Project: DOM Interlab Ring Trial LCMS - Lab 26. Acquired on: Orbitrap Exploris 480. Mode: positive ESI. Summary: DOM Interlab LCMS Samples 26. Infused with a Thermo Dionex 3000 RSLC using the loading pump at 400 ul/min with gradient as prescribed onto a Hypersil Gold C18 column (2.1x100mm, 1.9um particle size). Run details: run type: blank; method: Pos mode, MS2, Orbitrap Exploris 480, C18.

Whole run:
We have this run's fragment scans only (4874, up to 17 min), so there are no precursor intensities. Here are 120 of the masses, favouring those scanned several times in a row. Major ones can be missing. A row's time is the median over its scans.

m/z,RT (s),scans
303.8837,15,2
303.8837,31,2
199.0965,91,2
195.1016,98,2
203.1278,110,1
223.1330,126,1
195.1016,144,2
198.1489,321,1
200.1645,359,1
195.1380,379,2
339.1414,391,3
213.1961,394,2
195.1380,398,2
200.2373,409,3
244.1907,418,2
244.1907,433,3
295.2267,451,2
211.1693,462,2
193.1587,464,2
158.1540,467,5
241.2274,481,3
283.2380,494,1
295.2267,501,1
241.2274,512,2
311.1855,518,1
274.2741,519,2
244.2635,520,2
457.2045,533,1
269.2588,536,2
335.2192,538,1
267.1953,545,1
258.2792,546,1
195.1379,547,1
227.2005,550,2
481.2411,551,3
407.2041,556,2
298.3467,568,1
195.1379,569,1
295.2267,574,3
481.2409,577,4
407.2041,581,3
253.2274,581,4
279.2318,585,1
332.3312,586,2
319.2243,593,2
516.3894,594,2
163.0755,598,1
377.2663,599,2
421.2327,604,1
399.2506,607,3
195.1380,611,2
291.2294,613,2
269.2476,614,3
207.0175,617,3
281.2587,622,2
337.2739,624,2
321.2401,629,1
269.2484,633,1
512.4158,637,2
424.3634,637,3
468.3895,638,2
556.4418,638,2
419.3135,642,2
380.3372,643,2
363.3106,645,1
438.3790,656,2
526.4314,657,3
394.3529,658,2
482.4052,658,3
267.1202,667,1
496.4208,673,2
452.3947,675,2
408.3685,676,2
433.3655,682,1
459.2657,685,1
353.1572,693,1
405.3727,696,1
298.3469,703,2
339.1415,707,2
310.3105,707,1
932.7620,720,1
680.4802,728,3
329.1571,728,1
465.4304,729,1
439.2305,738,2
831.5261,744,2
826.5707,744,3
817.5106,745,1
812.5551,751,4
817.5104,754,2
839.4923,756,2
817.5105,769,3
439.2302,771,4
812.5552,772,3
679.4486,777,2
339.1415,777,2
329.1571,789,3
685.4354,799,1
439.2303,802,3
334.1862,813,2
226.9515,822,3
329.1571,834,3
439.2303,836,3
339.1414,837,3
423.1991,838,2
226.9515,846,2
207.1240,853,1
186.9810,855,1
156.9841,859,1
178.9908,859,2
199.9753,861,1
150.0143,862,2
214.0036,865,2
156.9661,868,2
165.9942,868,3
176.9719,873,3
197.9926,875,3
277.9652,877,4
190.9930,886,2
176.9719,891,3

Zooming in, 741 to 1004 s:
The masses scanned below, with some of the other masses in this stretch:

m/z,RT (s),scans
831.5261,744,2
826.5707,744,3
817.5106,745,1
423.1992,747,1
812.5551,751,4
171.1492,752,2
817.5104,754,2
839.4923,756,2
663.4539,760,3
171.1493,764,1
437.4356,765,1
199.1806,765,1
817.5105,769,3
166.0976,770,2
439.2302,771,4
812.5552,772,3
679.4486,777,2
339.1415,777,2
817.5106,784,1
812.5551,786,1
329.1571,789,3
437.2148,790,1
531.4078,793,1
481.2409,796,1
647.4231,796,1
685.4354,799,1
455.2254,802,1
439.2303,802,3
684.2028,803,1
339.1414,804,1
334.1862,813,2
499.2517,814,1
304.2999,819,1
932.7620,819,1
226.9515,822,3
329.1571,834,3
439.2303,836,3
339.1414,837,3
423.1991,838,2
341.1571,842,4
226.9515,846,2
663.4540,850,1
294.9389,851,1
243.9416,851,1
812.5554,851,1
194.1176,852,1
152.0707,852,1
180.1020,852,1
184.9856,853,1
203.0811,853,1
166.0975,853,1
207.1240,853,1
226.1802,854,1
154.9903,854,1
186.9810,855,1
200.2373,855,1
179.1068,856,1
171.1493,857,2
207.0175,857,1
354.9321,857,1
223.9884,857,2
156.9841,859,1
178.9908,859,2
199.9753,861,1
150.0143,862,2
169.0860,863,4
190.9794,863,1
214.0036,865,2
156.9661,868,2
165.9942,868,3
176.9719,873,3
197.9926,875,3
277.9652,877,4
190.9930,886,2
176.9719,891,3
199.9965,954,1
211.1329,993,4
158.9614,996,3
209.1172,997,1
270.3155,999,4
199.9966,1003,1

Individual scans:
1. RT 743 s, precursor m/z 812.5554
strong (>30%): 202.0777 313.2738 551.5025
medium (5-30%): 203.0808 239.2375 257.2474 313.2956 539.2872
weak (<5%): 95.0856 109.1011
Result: Lipid: SQDG 16:0_16:0 (C41H78O12S, [M+NH4]+).
Assigned peaks: 95.0856 = C7H11+; 109.1011 = C8H13+; 239.2375 = C16H31O+; 257.2474 = C16H33O2+; 313.2738 = C19H37O3+; 539.2872 = C25H47O10S+; 551.5025 = C35H67O4+

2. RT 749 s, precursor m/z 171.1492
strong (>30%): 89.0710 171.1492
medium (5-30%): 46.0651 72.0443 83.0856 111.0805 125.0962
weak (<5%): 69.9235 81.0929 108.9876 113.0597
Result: Likely formula C9H18N2O ([M+H]+, ion C9H19N2O+).
Assigned peaks: 46.0651 = C2H8N+; 72.0443 = C3H6NO+ loss of C6H13N; 83.0856 = C6H11+ loss of C3H8N2O; 89.0710 = C3H9N2O+ loss of C6H10; 111.0805 = C7H11O+ loss of C2H8N2; 125.0962 = C8H13O+ loss of CH6N2; 171.1492 = C9H19N2O+ precursor
Candidates for C9H18N2O [M+H]+, with the chance of each: 3-Cyclohexyl-1,1-dimethylurea, CN(C)C(=O)NC1CCCCC1, p=0.43; other, p=0.57

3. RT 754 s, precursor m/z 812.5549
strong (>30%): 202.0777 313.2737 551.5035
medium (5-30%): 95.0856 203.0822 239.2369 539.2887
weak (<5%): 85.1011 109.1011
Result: Lipid: SQDG 16:0_16:0 (C41H78O12S, [M+NH4]+). Branching and the place of the chain on the backbone are not determined.
Assigned peaks: 85.1011 = C6H13+; 95.0856 = C7H11+; 109.1011 = C8H13+; 239.2369 = C16H31O+; 313.2737 = C19H37O3+; 539.2887 = C25H47O10S+; 551.5035 = C35H67O4+

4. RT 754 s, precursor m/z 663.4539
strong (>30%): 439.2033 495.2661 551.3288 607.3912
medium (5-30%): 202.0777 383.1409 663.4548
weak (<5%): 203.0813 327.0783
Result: Tris(2,4-di-tert-butylphenyl)phosphate, C42H63O4P, [M+H]+, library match (level 2). SMILES CC(C)(C)c1ccc(OP(=O)(Oc2ccc(C(C)(C)C)cc2C(C)(C)C)Oc2ccc(C(C)(C)C)cc2C(C)(C)C)c(C(C)(C)C)c1.
Assigned peaks: 383.1409 = C22H24O4P+; 439.2033 = C26H32O4P+; 495.2661 = C30H40O4P+; 551.3288 = C34H48O4P+; 607.3912 = C38H56O4P+ loss of C4H8; 663.4548 = C42H64O4P+ precursor

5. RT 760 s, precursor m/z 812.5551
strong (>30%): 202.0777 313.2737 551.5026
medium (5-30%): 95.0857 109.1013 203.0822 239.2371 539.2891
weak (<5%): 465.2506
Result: sulfoquinovosyldiacylglycerol; SQDG 16:0_16:0; C41H78O12S; [M+NH4]+.
Assigned peaks: 95.0857 = C7H11+; 109.1013 = C8H13+; 239.2371 = C16H31O+; 313.2737 = C19H37O3+; 465.2506 = C22H41O8S+; 539.2891 = C25H47O10S+; 551.5026 = C35H67O4+

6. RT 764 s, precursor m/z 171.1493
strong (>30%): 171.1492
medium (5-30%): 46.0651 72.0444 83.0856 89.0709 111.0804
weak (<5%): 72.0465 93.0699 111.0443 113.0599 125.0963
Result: Likely formula C9H18N2O ([M+H]+, ion C9H19N2O+).
Assigned peaks: 46.0651 = C2H8N+; 72.0444 = C3H6NO+ loss of C6H13N; 83.0856 = C6H11+ loss of C3H8N2O; 89.0709 = C3H9N2O+ loss of C6H10; 93.0699 = C7H9+; 111.0804 = C7H11O+ loss of C2H8N2; 125.0963 = C8H13O+ loss of CH6N2; 171.1492 = C9H19N2O+ precursor
Candidates for C9H18N2O [M+H]+, with the chance of each: 3-Cyclohexyl-1,1-dimethylurea, CN(C)C(=O)NC1CCCCC1, p=0.44; other, p=0.56

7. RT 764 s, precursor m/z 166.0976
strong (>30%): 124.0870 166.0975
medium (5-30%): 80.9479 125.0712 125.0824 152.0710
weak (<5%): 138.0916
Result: Likely formula C8H11N3O ([M+H]+, ion C8H12N3O+). Likely class: Organonitrogen compounds.
Assigned peaks: 124.0870 = C6H10N3+ loss of C2H2O; 125.0712 = C6H9N2O+ loss of C2H3N; 166.0975 = C8H12N3O+ precursor
Candidates for C8H11N3O [M+H]+, with the chance of each: N-(2,5-dimethylpyrimidin-4-yl)acetamide, CC(=O)Nc1nc(C)ncc1C (in silico), p=0.08; N-(2,6-dimethylpyrimidin-4-yl)acetamide, CC(=O)Nc1cc(C)nc(C)n1 (in silico), p=0.06; N-(4,6-dimethylpyrimidin-2-yl)acetamide, CC(=O)Nc1nc(C)cc(C)n1, p=0.06; other, p=0.80

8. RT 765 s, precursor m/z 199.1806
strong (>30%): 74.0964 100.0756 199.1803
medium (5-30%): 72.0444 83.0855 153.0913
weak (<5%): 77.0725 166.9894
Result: Likely formula C11H22N2O ([M+H]+, ion C11H23N2O+). Likely class: Organic carbonic acids and derivatives.
Assigned peaks: 72.0444 = C3H6NO+; 74.0964 = C4H12N+; 83.0855 = C6H11+; 100.0756 = C5H10NO+ loss of C6H13N; 199.1803 = C11H23N2O+ precursor
Candidates for C11H22N2O [M+H]+, with the chance of each: 3-cyclohexyl-1,1-diethylurea, CCN(CC)C(=O)NC1CCCCC1, p=0.20; other, p=0.80

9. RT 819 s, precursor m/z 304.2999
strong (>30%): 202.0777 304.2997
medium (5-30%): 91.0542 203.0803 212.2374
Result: Tentative composition C21H38N+. Much of the strong signal is not assigned to this ion.

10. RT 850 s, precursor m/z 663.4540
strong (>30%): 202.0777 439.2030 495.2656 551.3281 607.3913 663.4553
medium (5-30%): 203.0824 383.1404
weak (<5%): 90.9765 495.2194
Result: Tentatively Tris(2,4-di-tert-butylphenyl)phosphate, CC(C)(C)c1ccc(OP(=O)(Oc2ccc(C(C)(C)C)cc2C(C)(C)C)Oc2ccc(C(C)(C)C)cc2C(C)(C)C)c(C(C)(C)C)c1 (C42H63O4P, [M+H]+). Likely class: Organic phosphoric acids and derivatives.
Assigned peaks: 383.1404 = C22H24O4P+; 439.2030 = C26H32O4P+; 495.2656 = C30H40O4P+; 551.3281 = C34H48O4P+; 607.3913 = C38H56O4P+ loss of C4H8; 663.4553 = C42H64O4P+ precursor
Candidates for C42H63O4P [M+H]+, with the chance of each: Tris(2,4-di-tert-butylphenyl)phosphate, CC(C)(C)c1ccc(OP(=O)(Oc2ccc(C(C)(C)C)cc2C(C)(C)C)Oc2ccc(C(C)(C)C)cc2C(C)(C)C)c(C(C)(C)C)c1, p=0.68; tris(3,4-ditert-butylphenyl) phosphate, CC(C)(C)c1ccc(OP(=O)(Oc2ccc(C(C)(C)C)c(C(C)(C)C)c2)Oc2ccc(C(C)(C)C)c(C(C)(C)C)c2)cc1C(C)(C)C, p=0.04; tris(3,5-ditert-butylphenyl) phosphate, CC(C)(C)c1cc(OP(=O)(Oc2cc(C(C)(C)C)cc(C(C)(C)C)c2)Oc2cc(C(C)(C)C)cc(C(C)(C)C)c2)cc(C(C)(C)C)c1, p=0.04; other, p=0.24

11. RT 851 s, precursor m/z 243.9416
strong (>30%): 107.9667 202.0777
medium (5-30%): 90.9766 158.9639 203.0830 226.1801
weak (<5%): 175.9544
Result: Reads as inorganic or metal-containing ion.

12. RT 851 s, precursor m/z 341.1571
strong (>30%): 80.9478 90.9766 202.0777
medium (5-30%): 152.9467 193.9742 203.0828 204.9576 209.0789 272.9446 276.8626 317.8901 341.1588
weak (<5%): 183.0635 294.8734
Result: Tentative composition C15H26NaO7+. This scan alone may not settle the call. Much of the strong signal is not assigned to this ion.

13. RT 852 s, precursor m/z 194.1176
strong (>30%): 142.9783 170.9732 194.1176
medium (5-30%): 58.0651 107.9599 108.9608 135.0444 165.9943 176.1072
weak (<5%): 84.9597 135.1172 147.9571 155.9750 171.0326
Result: Likely formula C11H15NO2 ([M+H]+, ion C11H16NO2+).

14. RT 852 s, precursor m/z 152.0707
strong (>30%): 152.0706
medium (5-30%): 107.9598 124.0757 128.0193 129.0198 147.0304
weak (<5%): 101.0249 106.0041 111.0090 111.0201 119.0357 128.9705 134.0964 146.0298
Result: Tentative composition C8H10NO2+.

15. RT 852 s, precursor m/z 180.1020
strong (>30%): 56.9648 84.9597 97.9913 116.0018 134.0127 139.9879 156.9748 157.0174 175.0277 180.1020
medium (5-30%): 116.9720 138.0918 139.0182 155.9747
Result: Likely formula C10H13NO2 ([M+H]+, ion C10H14NO2+). Much of the strong signal is not assigned to this ion.

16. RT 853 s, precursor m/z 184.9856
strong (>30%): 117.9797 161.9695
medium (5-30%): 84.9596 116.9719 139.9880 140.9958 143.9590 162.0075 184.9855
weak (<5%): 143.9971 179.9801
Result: Reads as inorganic or metal-containing ion.

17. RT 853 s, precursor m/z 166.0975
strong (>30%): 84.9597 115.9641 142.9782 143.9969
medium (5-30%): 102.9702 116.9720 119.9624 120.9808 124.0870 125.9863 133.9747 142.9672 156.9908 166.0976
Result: Ion formula C8H12N3O+; adduct and structure open. This scan alone may not settle the call. Much of the strong signal is not assigned to this ion.

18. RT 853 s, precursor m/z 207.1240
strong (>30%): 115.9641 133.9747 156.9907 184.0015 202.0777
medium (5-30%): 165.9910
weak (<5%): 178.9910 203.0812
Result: Tentative composition C10H15N4O+. Another ion of the same compound would help confirm this. Much of the strong signal is not assigned to this ion.

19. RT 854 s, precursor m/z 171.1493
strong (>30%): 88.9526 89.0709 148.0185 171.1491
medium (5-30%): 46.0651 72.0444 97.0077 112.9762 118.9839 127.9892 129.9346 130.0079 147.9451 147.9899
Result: Likely formula C9H18N2O ([M+H]+, ion C9H19N2O+).

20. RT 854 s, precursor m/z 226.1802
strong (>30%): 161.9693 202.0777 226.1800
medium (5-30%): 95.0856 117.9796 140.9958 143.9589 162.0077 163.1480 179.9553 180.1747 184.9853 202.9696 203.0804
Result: Ion formula C13H24NO2+; adduct and structure open. This scan alone may not settle the call. Much of the strong signal is not assigned to this ion.

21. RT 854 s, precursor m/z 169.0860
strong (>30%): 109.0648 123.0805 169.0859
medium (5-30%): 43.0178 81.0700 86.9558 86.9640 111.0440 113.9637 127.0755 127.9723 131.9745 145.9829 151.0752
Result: Likely formula C9H12O3 ([M+H]+, ion C9H13O3+).
Assigned peaks: 43.0178 = C2H3O+; 81.0700 = C6H9+ loss of C3H4O3; 109.0648 = C7H9O+ loss of C2H4O2; 111.0440 = C6H7O2+ loss of C3H6O; 123.0805 = C8H11O+ loss of CH2O2; 127.0755 = C7H11O2+ loss of C2H2O; 151.0752 = C9H11O2+ loss of H2O; 169.0859 = C9H13O3+ precursor
Candidates for C9H12O3 [M+H]+, with the chance of each: 3-methyl-2-(3-oxobutyl)-2H-furan-5-one, CC(=O)CCC1OC(=O)C=C1C, p=0.26; 3,5-dimethyl-5-(2-oxopropyl)furan-2-one, CC(=O)CC1(C)C=C(C)C(=O)O1, p=0.14; CC(=O)CCC1=C(C)COC1=O (in silico), p=0.05; other, p=0.55

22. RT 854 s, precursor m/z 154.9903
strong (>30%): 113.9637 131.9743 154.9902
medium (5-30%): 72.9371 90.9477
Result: Reads as inorganic or metal-containing ion.

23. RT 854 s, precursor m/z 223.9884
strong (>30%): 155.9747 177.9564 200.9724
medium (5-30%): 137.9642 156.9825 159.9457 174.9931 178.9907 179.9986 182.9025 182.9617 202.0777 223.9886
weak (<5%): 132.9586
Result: Reads as inorganic or metal-containing ion.

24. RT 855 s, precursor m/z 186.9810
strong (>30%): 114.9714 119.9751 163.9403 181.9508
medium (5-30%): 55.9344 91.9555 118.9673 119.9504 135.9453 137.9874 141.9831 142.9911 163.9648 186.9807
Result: Reads as inorganic or metal-containing ion.

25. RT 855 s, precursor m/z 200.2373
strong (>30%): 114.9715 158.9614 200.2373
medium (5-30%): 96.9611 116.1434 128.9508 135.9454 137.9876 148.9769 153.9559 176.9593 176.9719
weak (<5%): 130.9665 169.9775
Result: Tentative composition C13H30N+. This spectrum alone may not be enough to confirm it. Much of the strong signal is not assigned to this ion.

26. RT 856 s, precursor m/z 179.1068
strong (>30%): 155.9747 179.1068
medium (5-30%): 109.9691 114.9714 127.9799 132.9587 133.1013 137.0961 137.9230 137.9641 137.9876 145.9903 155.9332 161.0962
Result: Ion formula C11H15O2+; adduct and structure open. Much of the strong signal is not assigned to this ion.

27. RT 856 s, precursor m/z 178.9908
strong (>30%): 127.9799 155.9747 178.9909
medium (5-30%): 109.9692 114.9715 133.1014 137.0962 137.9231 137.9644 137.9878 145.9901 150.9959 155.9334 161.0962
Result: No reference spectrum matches. No confident formula.

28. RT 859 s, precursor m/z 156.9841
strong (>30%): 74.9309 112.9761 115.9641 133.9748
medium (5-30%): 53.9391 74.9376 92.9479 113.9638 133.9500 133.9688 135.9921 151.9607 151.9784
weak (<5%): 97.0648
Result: Reads as inorganic or metal-containing ion.

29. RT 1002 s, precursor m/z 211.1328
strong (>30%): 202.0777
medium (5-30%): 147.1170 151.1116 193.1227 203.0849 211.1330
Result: Likely formula C12H18O3 ([M+H]+, ion C12H19O3+). Much of the strong signal is not assigned to this ion.

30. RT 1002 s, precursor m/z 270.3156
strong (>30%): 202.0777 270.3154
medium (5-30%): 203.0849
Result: Tentative composition C18H40N+. This scan alone may not settle the call. Much of the strong signal is not assigned to this ion.

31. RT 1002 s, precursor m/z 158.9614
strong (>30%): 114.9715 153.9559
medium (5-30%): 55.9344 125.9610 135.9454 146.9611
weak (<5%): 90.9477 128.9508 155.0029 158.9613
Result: Reads as salt cluster ion.

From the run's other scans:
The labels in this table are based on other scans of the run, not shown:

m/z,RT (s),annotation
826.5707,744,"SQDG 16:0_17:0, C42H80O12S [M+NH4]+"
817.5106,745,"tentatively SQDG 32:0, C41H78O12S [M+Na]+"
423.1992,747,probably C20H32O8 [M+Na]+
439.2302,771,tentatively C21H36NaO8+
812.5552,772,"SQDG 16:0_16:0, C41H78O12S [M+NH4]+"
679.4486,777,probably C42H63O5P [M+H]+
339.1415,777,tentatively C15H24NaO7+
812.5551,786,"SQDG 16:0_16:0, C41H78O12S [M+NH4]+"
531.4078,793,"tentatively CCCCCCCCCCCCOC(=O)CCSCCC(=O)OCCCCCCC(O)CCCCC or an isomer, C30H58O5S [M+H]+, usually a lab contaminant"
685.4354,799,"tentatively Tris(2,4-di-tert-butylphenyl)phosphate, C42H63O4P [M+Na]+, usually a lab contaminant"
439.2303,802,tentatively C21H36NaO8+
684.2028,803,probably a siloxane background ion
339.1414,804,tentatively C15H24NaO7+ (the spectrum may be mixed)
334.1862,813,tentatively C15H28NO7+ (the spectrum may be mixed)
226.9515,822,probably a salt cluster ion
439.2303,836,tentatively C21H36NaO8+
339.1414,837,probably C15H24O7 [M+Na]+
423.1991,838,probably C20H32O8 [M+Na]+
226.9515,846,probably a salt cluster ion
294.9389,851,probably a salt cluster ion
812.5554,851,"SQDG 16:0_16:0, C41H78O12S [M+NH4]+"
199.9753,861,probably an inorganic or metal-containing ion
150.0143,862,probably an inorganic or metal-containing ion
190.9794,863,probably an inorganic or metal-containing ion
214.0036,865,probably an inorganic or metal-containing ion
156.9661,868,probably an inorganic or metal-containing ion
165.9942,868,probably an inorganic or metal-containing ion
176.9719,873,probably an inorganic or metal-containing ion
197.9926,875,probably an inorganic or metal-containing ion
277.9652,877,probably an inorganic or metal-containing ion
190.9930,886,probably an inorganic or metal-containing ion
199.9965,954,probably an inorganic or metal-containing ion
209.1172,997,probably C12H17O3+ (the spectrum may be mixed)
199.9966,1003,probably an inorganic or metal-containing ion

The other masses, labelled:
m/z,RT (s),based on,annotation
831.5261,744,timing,probably [M+Na]+ of the molecule that gives 826.5707 (SQDG 16:0_17:0)
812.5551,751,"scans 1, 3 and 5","SQDG 16:0_16:0, C41H78O12S [M+NH4]+"
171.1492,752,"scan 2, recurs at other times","probably C9H18N2O [M+H]+ (perhaps background, or a peak's tail)"
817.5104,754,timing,probably [M+Na]+ of the molecule that gives 812.5551 (SQDG 16:0_16:0)
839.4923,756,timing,probably [M+2Na-H]+ of the molecule that gives 812.5551 (SQDG 16:0_16:0)
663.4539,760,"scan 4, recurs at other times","putatively Tris(2,4-di-tert-butylphenyl)phosphate, C42H63O4P [M+H]+, usually a lab contaminant (perhaps background, or a peak's tail)"
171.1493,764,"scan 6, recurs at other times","probably C9H18N2O [M+H]+ (perhaps background, or a peak's tail)"
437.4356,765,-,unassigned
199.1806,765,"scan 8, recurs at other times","probably C11H22N2O [M+H]+ (perhaps background, or a peak's tail)"
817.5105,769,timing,probably [M+Na]+ of the molecule that gives 812.5552 (SQDG 16:0_16:0)
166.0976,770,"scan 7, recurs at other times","probably C8H11N3O [M+H]+ (perhaps background, or a peak's tail)"
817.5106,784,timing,probably [M+Na]+ of the molecule that gives 812.5551 (SQDG 16:0_16:0)
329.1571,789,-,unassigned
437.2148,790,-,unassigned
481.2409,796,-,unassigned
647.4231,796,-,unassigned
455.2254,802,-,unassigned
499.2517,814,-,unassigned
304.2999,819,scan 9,tentatively C21H38N+ (the spectrum may be mixed)
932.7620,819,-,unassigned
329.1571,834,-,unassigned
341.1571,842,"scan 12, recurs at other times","tentatively C15H26NaO7+ (the spectrum may be mixed) (perhaps background, or a peak's tail)"
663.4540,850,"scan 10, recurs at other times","tentatively Tris(2,4-di-tert-butylphenyl)phosphate, C42H63O4P [M+H]+, usually a lab contaminant (perhaps background, or a peak's tail)"
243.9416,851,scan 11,probably an inorganic or metal-containing ion
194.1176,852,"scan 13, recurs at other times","probably C11H15NO2 [M+H]+ (perhaps background, or a peak's tail)"
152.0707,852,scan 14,tentatively C8H10NO2+
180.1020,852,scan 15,probably C10H13NO2 [M+H]+ (the spectrum may be mixed)
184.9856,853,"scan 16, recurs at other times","probably an inorganic or metal-containing ion (perhaps background, or a peak's tail)"
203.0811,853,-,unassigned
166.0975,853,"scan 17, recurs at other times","probably C8H12N3O+ (the spectrum may be mixed) (perhaps background, or a peak's tail)"
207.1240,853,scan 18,tentatively C10H15N4O+ (the spectrum may be mixed)
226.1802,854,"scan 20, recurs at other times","probably C13H24NO2+ (the spectrum may be mixed) (perhaps background, or a peak's tail)"
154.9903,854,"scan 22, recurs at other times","probably an inorganic or metal-containing ion (perhaps background, or a peak's tail)"
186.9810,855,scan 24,probably an inorganic or metal-containing ion
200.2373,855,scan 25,tentatively C13H30N+ (the spectrum may be mixed)
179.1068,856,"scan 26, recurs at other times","probably C11H15O2+ (the spectrum may be mixed) (perhaps background, or a peak's tail)"
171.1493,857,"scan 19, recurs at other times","probably C9H18N2O [M+H]+ (perhaps background, or a peak's tail)"
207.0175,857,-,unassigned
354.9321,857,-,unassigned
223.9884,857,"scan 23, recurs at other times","probably an inorganic or metal-containing ion (perhaps background, or a peak's tail)"
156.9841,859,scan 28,probably an inorganic or metal-containing ion
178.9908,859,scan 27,unassigned
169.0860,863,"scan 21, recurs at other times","probably C9H12O3 [M+H]+ (perhaps background, or a peak's tail)"
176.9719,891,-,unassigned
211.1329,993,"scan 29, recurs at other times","probably C12H18O3 [M+H]+ (the spectrum may be mixed) (perhaps background, or a peak's tail)"
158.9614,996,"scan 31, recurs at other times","probably a salt cluster ion (perhaps background, or a peak's tail)"
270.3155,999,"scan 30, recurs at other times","tentatively C18H40N+ (the spectrum may be mixed) (perhaps background, or a peak's tail)"

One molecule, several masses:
- At 744 s, 2 masses probably come from one molecule, SQDG 16:0_17:0 (C42H80O12S): 826.5707 [M+NH4]+ and 831.5261 [M+Na]+.
- At 751 s, 3 masses probably come from one molecule, SQDG 16:0_16:0 (C41H78O12S): 812.5551 [M+NH4]+, 817.5104 [M+Na]+ and 839.4923 [M+2Na-H]+.
- At 772 s, 2 masses probably come from one molecule, SQDG 16:0_16:0 (C41H78O12S): 812.5552 [M+NH4]+ and 817.5105 [M+Na]+.
- At 786 s, 2 masses probably come from one molecule, SQDG 16:0_16:0 (C41H78O12S): 812.5551 [M+NH4]+ and 817.5106 [M+Na]+.